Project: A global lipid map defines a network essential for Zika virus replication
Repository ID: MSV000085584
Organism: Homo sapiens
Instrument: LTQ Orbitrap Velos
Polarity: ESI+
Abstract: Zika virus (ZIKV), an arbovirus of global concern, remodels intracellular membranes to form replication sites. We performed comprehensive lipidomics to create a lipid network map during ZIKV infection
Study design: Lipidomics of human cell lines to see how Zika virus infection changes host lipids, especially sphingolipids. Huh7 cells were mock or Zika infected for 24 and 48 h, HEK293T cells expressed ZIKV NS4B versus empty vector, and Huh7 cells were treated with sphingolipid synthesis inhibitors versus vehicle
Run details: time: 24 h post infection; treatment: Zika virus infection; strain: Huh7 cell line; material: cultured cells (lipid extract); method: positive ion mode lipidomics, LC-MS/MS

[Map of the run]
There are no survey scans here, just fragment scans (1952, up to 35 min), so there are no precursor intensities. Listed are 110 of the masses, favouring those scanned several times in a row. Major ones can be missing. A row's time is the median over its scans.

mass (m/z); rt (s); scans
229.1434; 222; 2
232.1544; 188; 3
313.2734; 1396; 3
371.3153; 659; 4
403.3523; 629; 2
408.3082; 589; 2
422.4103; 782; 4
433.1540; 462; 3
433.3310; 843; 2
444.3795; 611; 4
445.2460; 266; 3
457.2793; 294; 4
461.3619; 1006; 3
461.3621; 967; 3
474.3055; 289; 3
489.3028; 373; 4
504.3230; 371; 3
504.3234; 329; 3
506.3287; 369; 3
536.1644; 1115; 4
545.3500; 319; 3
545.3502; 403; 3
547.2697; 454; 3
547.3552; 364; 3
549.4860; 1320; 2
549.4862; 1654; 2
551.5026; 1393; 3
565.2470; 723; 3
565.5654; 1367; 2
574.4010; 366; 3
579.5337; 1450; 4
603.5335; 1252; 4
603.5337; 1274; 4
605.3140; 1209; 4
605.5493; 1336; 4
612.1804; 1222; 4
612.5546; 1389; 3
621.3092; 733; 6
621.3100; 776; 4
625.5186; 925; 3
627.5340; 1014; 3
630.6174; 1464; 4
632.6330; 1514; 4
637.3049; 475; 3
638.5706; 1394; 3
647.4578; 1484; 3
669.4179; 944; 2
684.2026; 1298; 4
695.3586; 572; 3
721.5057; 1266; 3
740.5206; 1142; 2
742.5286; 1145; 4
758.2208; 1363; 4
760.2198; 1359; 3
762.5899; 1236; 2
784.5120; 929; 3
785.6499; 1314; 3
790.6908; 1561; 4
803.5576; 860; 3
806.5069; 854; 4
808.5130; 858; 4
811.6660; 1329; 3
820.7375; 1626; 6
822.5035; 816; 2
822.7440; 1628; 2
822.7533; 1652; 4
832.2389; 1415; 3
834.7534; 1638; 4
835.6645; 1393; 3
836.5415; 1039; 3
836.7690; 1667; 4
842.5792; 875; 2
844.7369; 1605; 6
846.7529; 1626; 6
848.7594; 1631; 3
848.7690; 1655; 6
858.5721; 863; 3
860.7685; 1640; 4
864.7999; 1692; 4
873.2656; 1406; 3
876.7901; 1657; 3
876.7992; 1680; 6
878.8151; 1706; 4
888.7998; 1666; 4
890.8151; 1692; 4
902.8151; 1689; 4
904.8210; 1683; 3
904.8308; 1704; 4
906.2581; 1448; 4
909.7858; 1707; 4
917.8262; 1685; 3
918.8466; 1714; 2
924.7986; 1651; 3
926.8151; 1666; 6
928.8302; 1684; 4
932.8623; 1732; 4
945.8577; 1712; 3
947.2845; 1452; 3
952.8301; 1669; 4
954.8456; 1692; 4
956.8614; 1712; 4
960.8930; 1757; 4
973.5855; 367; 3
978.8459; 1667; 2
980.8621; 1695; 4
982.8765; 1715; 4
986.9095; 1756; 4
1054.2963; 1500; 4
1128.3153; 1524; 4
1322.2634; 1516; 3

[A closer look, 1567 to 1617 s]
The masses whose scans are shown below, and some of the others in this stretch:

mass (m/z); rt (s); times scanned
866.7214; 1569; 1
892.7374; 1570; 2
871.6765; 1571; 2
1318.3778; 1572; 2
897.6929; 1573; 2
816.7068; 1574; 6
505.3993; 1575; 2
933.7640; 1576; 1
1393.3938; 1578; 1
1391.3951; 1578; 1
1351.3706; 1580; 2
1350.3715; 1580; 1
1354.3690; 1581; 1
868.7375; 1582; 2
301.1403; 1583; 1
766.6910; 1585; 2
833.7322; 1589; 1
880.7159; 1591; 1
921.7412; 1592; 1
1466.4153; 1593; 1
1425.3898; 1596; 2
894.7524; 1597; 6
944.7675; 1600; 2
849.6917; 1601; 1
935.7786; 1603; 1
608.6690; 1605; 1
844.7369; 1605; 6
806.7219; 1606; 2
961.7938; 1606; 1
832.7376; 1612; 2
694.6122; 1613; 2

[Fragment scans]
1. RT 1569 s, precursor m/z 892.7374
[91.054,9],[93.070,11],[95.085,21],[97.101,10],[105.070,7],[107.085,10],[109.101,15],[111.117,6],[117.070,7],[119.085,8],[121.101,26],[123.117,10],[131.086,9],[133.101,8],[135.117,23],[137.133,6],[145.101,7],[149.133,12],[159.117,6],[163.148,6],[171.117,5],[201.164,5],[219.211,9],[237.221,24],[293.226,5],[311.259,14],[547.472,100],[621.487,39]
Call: Level 3: TG 54:8 | C57H94O6 | [M+NH4]+. Sum composition; the individual chains are not resolved.
Peak assignments:
  621.487 C41H65O4+
  547.472 C35H63O4+
  311.259 C19H35O3+
  293.226 C22H29+
  237.221 C16H29O+
  219.211 C16H27+
  201.164 C15H21+
  171.117 C13H15+
  163.148 C12H19+
  159.117 C12H15+
  149.133 C11H17+
  145.101 C11H13+
  137.133 C10H17+
  135.117 C10H15+
  133.101 C10H13+
  131.086 C10H11+
  123.117 C9H15+
  121.101 C9H13+
  119.085 C9H11+
  117.070 C9H9+
  111.117 C8H15+
  109.101 C8H13+
  107.085 C8H11+
  105.070 C8H9+
  97.101 C7H13+
  95.085 C7H11+
  93.070 C7H9+
  91.054 C7H7+

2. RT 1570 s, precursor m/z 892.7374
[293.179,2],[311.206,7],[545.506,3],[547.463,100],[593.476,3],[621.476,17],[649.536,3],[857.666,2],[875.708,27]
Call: The ion is C57H98NO6+. A better scan would help confirm this.

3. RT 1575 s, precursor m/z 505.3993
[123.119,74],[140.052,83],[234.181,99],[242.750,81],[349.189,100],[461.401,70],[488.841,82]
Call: Ion formula probably C30H53N2O4+. A better scan would help confirm this.

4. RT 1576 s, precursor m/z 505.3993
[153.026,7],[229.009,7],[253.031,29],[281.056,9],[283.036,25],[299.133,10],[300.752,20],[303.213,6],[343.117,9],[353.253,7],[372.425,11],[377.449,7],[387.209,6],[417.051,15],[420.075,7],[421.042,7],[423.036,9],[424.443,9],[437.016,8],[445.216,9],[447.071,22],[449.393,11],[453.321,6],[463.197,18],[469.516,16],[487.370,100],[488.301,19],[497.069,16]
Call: Ion formula probably C30H53N2O4+. A better scan would help confirm this.

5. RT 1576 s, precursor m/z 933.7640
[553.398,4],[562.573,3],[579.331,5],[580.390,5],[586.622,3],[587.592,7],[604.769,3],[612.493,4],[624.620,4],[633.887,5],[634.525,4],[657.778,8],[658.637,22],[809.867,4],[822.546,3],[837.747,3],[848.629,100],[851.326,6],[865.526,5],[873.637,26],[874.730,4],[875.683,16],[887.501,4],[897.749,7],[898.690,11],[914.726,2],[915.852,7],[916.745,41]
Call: Ion formula probably C59H101N2O6+. Another ion of the same compound would help confirm this.

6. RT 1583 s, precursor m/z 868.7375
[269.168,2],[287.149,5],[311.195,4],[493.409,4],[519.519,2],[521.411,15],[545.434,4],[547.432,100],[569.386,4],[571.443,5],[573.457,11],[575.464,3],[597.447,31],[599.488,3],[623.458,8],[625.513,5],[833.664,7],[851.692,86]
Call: Ion formula probably C55H98NO6+.

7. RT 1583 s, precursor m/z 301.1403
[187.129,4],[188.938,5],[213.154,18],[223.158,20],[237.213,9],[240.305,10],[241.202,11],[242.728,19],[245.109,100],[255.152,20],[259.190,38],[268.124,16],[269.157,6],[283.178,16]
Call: Ion formula probably C16H22NaO4+. A better scan would help confirm this.

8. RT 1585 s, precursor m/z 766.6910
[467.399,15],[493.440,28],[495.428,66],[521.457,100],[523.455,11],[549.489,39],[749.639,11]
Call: The ion is C47H92NO6+.
Peak assignments:
  549.489 C35H65O4+
  521.457 C33H61O4+

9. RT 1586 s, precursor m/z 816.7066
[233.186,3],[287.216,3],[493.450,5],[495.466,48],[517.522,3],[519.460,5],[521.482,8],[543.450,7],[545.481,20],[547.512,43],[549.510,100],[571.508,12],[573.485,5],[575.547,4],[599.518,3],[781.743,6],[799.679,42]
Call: Ion formula probably C51H94NO6+.
Peak assignments:
  799.679 C51H91O6+ loss of NH3
  573.485 C37H65O4+
  571.508 C38H67O3+
  545.481 C35H63NO3+•
  519.460 C30H63O6+

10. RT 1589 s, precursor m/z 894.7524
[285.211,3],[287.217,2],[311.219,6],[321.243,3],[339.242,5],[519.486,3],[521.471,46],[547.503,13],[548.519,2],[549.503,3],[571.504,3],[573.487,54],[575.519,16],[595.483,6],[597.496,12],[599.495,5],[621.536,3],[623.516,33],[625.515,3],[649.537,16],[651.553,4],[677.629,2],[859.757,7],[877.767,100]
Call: The ion is C57H100NO6+.

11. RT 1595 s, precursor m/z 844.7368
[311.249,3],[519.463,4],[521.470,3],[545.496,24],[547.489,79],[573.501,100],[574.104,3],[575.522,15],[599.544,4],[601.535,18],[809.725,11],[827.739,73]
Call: Ion formula probably C53H98NO6+.

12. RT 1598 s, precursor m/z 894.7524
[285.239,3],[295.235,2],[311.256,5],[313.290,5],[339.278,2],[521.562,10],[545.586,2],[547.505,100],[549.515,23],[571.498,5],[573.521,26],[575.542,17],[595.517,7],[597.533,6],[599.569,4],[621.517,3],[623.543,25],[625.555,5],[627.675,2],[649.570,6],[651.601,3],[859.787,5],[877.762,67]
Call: Ion formula probably C57H100NO6+.

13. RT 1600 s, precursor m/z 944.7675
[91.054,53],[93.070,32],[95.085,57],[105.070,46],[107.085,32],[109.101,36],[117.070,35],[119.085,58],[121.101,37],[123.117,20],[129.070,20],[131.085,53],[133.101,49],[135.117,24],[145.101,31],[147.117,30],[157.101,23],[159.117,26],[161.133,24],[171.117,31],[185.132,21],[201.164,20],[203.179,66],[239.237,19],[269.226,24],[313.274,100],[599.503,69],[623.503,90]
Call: Level 3: TG 58:10 | C61H98O6 | [M+NH4]+.
Peak assignments:
  623.503 C41H67O4+
  599.503 C39H67O4+
  313.274 C19H37O3+
  269.226 C20H29+
  239.237 C16H31O+
  203.179 C15H23+
  201.164 C15H21+
  185.132 C14H17+
  171.117 C13H15+
  161.133 C12H17+
  159.117 C12H15+
  157.101 C12H13+
  147.117 C11H15+
  145.101 C11H13+
  135.117 C10H15+
  133.101 C10H13+
  131.085 C10H11+
  129.070 C10H9+
  123.117 C9H15+
  121.101 C9H13+
  119.085 C9H11+
  117.070 C9H9+
  109.101 C8H13+
  107.085 C8H11+
  105.070 C8H9+
  95.085 C7H11+
  93.070 C7H9+
  91.054 C7H7+

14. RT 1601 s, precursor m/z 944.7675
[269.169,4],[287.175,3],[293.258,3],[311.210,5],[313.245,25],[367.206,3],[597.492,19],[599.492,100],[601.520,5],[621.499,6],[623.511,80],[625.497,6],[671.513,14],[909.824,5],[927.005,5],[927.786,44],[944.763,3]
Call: The ion is C61H102NO6+.
Peak assignments:
  944.763 C61H102NO6+ (precursor)
  671.513 C41H69NO6+•
  625.497 C44H65O2+
  623.511 C37H69NO6+•
  601.520 C39H69O4+
  599.492 C38H65NO4+•
  597.492 C42H63NO+•

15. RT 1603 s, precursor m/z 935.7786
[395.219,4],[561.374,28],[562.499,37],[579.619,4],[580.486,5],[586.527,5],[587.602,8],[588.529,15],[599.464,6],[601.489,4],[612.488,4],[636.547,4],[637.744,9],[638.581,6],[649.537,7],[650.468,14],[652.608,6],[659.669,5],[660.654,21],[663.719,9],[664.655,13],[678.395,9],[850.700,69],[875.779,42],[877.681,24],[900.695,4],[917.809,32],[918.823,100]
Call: Ion formula probably C59H103N2O6+. Another ion of the same compound would help confirm this.

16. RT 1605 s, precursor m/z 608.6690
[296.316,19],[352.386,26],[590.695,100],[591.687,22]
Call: Ion formula probably C41H86NO+.

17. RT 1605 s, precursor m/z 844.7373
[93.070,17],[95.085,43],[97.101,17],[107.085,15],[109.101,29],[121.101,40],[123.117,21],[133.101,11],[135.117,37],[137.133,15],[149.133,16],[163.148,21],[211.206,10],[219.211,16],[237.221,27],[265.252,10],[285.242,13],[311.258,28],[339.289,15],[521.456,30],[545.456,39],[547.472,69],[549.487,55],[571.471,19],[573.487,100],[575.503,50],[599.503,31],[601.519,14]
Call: triacylglycerol; TG 50:4; C53H94O6; [M+NH4]+.
Peak assignments:
  601.519 C39H69O4+
  599.503 C39H67O4+
  575.503 C37H67O4+
  573.487 C37H65O4+
  571.471 C37H63O4+
  549.487 C35H65O4+
  547.472 C35H63O4+
  545.456 C35H61O4+
  521.456 C33H61O4+
  339.289 C21H39O3+
  311.258 C19H35O3+
  285.242 C17H33O3+
  265.252 C18H33O+
  237.221 C16H29O+
  219.211 C16H27+
  211.206 C14H27O+
  163.148 C12H19+
  149.133 C11H17+
  137.133 C10H17+
  135.117 C10H15+
  133.101 C10H13+
  123.117 C9H15+
  121.101 C9H13+
  109.101 C8H13+
  107.085 C8H11+
  97.101 C7H13+
  95.085 C7H11+
  93.070 C7H9+

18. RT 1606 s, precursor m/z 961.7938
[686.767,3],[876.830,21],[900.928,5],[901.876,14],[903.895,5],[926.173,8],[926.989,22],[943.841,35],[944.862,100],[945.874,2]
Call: Ion formula probably C61H105N2O6+. Another ion of the same compound would help confirm this. Some main peaks are unassigned, so the spectrum may be mixed.

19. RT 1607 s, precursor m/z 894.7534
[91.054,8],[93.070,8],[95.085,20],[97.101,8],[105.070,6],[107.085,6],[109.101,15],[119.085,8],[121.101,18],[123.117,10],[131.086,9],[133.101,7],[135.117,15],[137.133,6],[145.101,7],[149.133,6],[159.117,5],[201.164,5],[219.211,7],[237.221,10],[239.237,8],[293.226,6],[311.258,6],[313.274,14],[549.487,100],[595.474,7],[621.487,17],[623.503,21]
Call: Lipid: TG 54:7 (C57H96O6, [M+NH4]+). Only the total of carbons and double bonds is known.
Peak assignments:
  623.503 C41H67O4+
  621.487 C41H65O4+
  595.474 C39H63O4+
  549.487 C35H65O4+
  313.274 C19H37O3+
  311.258 C19H35O3+
  293.226 C22H29+
  239.237 C16H31O+
  237.221 C16H29O+
  219.211 C16H27+
  201.164 C15H21+
  159.117 C12H15+
  149.133 C11H17+
  145.101 C11H13+
  137.133 C10H17+
  135.117 C10H15+
  133.101 C10H13+
  131.086 C10H11+
  123.117 C9H15+
  121.101 C9H13+
  119.085 C9H11+
  109.101 C8H13+
  107.085 C8H11+
  105.070 C8H9+
  97.101 C7H13+
  95.085 C7H11+
  93.070 C7H9+
  91.054 C7H7+

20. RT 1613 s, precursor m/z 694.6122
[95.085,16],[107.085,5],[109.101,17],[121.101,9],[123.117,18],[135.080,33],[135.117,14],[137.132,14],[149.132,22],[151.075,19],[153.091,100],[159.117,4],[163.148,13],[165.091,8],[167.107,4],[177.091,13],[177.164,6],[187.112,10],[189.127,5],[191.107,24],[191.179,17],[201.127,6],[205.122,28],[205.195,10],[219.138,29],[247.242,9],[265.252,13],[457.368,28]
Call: Likely formula C46H76O3 ([M+NH4]+, ion C46H80NO3+). Class: Prenol lipids.
Peak assignments:
  457.368 C30H49O3+
  265.252 C18H33O+
  247.242 C18H31+
  219.138 C14H19O2+
  205.195 C15H25+
  205.122 C13H17O2+
  201.127 C14H17O+
  191.179 C14H23+
  191.107 C12H15O2+
  189.127 C13H17O+
  187.112 C13H15O+
  177.164 C13H21+
  177.091 C11H13O2+
  165.091 C10H13O2+
  163.148 C12H19+
  153.091 C9H13O2+
  151.075 C9H11O2+
  149.132 C11H17+
  137.132 C10H17+
  135.117 C10H15+
  135.080 C9H11O+
  123.117 C9H15+
  121.101 C9H13+
  109.101 C8H13+
  107.085 C8H11+
  95.085 C7H11+
Possible structures for C46H76O3 [M+NH4]+ (probability):
  CCCCCCCCCCCCCCCCCC(=O)Oc1cc2c(c(C)c1C)OC(C)(CCC=C(C)CCC=C(C)CCC=C(C)C)CC2 (in silico) 11%
  not listed 89%

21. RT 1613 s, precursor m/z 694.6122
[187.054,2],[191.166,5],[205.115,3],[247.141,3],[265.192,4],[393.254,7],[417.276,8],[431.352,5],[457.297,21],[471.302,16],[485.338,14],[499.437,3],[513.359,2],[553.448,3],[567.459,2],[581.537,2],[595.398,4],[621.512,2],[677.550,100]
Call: The ion is C46H80NO3+. A better scan would help confirm this. Some main peaks are unassigned, so the spectrum may be mixed.

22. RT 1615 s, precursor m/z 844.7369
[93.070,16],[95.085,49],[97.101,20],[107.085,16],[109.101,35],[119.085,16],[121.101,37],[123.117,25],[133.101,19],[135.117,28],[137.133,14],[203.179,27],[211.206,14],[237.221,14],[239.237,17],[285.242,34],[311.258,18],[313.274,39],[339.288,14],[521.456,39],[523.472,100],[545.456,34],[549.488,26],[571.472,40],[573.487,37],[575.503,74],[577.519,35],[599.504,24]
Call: Level 3: TG 50:4 | C53H94O6 | [M+NH4]+. Sum composition; the individual chains are not resolved.
Peak assignments:
  599.504 C39H67O4+
  577.519 C37H69O4+
  575.503 C37H67O4+
  573.487 C37H65O4+
  571.472 C37H63O4+
  549.488 C35H65O4+
  545.456 C35H61O4+
  523.472 C33H63O4+
  521.456 C33H61O4+
  339.288 C21H39O3+
  313.274 C19H37O3+
  311.258 C19H35O3+
  285.242 C17H33O3+
  239.237 C16H31O+
  237.221 C16H29O+
  211.206 C14H27O+
  203.179 C15H23+
  137.133 C10H17+
  135.117 C10H15+
  133.101 C10H13+
  123.117 C9H15+
  121.101 C9H13+
  119.085 C9H11+
  109.101 C8H13+
  107.085 C8H11+
  97.101 C7H13+
  95.085 C7H11+
  93.070 C7H9+

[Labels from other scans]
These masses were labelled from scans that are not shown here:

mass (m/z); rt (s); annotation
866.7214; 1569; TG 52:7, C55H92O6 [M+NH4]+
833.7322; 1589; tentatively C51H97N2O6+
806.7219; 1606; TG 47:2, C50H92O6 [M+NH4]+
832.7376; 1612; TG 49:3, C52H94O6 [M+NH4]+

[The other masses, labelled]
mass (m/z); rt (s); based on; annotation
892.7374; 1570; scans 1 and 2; TG 54:8, C57H94O6 [M+NH4]+
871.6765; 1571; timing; probably [M+Na]+ of the molecule that gives 866.7214 (TG 52:7)
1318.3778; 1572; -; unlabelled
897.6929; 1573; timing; probably [M+Na]+ of the molecule that gives 892.7374 (TG 54:8)
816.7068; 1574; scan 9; tentatively C51H94NO6+
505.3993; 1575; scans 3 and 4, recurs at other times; tentatively C30H53N2O4+ (perhaps background, or a peak's tail)
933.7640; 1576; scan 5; tentatively C59H101N2O6+
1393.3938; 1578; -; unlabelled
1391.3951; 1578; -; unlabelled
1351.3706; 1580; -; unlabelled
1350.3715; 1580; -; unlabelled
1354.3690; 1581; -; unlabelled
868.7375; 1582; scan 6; tentatively C55H98NO6+
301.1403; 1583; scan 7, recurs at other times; tentatively C16H22NaO4+ (perhaps background, or a peak's tail)
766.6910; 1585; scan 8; C47H92NO6+
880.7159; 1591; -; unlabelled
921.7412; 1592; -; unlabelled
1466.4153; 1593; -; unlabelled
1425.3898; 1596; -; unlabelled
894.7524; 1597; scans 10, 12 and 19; TG 54:7, C57H96O6 [M+NH4]+
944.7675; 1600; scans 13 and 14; TG 58:10, C61H98O6 [M+NH4]+
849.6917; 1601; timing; probably [M+Na]+ of the molecule that gives 844.7369 (TG 50:4)
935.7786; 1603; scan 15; tentatively C59H103N2O6+
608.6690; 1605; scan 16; tentatively C41H86NO+
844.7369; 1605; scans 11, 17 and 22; TG 50:4, C53H94O6 [M+NH4]+
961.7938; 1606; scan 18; tentatively C61H105N2O6+ (the spectrum may be mixed)
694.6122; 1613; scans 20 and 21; probably C46H76O3 [M+NH4]+

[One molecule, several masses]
- At 1569 s, 2 masses probably come from one molecule, TG 52:7 (C55H92O6): 866.7214 [M+NH4]+ and 871.6765 [M+Na]+.
- At 1570 s, 2 masses probably come from one molecule, TG 54:8 (C57H94O6): 892.7374 [M+NH4]+ and 897.6929 [M+Na]+.
- At 1605 s, 2 masses probably come from one molecule, TG 50:4 (C53H94O6): 844.7369 [M+NH4]+ and 849.6917 [M+Na]+.